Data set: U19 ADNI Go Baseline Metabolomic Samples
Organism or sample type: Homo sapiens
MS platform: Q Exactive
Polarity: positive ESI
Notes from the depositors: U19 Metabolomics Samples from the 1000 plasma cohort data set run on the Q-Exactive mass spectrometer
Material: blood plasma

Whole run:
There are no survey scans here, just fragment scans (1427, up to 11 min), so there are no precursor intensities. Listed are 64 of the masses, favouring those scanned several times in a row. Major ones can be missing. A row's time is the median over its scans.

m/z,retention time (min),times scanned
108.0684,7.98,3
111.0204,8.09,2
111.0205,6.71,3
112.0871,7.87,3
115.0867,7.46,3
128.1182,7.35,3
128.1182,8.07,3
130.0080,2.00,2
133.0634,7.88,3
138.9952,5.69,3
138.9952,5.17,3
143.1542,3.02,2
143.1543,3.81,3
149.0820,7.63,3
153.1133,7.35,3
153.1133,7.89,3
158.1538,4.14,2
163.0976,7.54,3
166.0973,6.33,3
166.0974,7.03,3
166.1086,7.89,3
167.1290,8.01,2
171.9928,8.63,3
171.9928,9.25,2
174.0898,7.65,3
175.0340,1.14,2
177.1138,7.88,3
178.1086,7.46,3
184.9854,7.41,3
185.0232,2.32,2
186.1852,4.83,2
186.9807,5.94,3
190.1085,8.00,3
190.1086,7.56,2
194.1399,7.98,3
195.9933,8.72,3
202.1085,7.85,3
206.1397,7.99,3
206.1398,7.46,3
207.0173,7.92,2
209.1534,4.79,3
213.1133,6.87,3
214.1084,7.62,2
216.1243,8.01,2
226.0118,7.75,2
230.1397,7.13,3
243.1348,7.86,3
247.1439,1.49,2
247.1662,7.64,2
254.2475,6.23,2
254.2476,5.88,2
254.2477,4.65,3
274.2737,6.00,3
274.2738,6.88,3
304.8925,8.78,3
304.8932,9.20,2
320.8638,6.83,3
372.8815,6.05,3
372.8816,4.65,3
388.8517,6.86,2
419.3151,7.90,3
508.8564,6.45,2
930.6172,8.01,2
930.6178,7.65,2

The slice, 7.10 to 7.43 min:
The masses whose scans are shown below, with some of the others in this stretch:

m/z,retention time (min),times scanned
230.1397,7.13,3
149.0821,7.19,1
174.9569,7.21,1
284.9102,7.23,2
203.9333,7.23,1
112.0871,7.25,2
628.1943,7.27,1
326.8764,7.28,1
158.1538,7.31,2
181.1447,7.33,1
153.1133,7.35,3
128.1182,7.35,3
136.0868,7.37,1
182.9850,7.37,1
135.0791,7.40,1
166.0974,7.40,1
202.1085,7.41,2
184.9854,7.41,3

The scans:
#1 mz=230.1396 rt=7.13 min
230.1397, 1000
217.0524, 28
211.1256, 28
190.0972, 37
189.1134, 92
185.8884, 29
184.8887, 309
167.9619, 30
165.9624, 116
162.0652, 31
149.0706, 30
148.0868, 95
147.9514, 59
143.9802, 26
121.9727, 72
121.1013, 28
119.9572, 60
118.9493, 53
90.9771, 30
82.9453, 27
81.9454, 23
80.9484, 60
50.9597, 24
Best ion formula, uncertain: C12H16N5+. This spectrum alone may not be enough to confirm it.

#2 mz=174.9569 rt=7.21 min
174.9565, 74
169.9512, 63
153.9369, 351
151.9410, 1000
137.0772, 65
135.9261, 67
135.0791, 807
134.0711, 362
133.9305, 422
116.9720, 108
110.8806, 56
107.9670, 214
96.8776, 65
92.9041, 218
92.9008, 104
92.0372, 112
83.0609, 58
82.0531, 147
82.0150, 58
Likely inorganic or metal-containing ion. A better scan would help confirm this.

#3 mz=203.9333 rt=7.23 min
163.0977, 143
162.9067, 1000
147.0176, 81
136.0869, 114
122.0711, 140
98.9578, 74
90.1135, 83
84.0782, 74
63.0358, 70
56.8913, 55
Likely inorganic or metal-containing ion. A better scan would help confirm this.

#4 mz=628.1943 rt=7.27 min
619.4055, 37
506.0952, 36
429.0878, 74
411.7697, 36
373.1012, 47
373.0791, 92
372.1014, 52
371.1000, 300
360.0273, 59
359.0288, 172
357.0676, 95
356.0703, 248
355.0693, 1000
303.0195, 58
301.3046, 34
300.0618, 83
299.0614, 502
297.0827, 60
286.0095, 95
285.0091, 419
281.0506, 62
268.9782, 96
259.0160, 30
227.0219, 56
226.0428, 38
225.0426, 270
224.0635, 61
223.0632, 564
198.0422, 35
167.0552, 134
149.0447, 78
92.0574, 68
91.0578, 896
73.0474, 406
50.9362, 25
Likely siloxane background ion.

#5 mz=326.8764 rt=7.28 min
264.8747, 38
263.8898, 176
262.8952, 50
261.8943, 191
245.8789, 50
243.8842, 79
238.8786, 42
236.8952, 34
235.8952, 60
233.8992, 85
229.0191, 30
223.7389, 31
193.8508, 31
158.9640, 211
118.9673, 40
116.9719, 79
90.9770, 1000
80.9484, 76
Likely inorganic or metal-containing ion.

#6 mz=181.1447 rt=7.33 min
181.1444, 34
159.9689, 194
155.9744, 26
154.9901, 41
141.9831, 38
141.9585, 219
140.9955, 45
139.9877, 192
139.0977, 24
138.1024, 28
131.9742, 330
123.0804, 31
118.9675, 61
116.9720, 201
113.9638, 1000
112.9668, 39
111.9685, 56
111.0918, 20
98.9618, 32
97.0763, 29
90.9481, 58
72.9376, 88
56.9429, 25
Best ion formula, uncertain: C9H17N4+. This spectrum alone may not be enough to confirm it. Some main peaks are unassigned, so the spectrum may be mixed.

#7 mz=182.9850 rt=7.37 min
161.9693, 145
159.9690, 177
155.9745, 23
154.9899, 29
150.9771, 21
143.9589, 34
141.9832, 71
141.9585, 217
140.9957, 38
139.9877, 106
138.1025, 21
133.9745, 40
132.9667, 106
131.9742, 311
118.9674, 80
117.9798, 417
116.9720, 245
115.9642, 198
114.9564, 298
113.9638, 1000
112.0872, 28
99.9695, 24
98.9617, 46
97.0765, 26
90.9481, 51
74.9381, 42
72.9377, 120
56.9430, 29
Likely inorganic or metal-containing ion.

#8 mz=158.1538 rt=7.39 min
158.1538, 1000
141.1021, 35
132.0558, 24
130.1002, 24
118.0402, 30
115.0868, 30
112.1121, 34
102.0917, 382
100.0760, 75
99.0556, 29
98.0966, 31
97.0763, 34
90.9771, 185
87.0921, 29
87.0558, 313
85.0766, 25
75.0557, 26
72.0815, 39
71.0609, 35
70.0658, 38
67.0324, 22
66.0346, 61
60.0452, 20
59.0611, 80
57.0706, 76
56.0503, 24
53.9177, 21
Assigned product ions: 102.0917 C5H12NO+, 100.0760 C5H10NO+, 72.0815 C4H10N+, 57.0706 C4H9+. C9H20NO+; most likely C9H19NO as [M+H]+. No structure assigned.

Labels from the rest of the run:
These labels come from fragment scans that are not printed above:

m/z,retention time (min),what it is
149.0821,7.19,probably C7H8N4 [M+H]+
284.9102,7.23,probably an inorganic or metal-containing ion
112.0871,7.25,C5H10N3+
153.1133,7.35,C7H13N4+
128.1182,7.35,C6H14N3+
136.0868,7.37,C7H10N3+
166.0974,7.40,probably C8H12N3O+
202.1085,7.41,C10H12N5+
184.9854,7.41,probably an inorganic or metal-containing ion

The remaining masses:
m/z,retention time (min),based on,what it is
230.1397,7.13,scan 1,tentatively C12H16N5+
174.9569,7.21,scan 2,probably an inorganic or metal-containing ion
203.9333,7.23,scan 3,probably an inorganic or metal-containing ion
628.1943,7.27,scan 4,probably a siloxane background ion
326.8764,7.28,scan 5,probably an inorganic or metal-containing ion
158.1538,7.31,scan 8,probably C9H19NO [M+H]+
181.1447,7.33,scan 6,tentatively C9H17N4+ (the spectrum may be mixed)
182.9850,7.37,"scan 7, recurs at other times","probably an inorganic or metal-containing ion (perhaps background, or a peak's tail)"
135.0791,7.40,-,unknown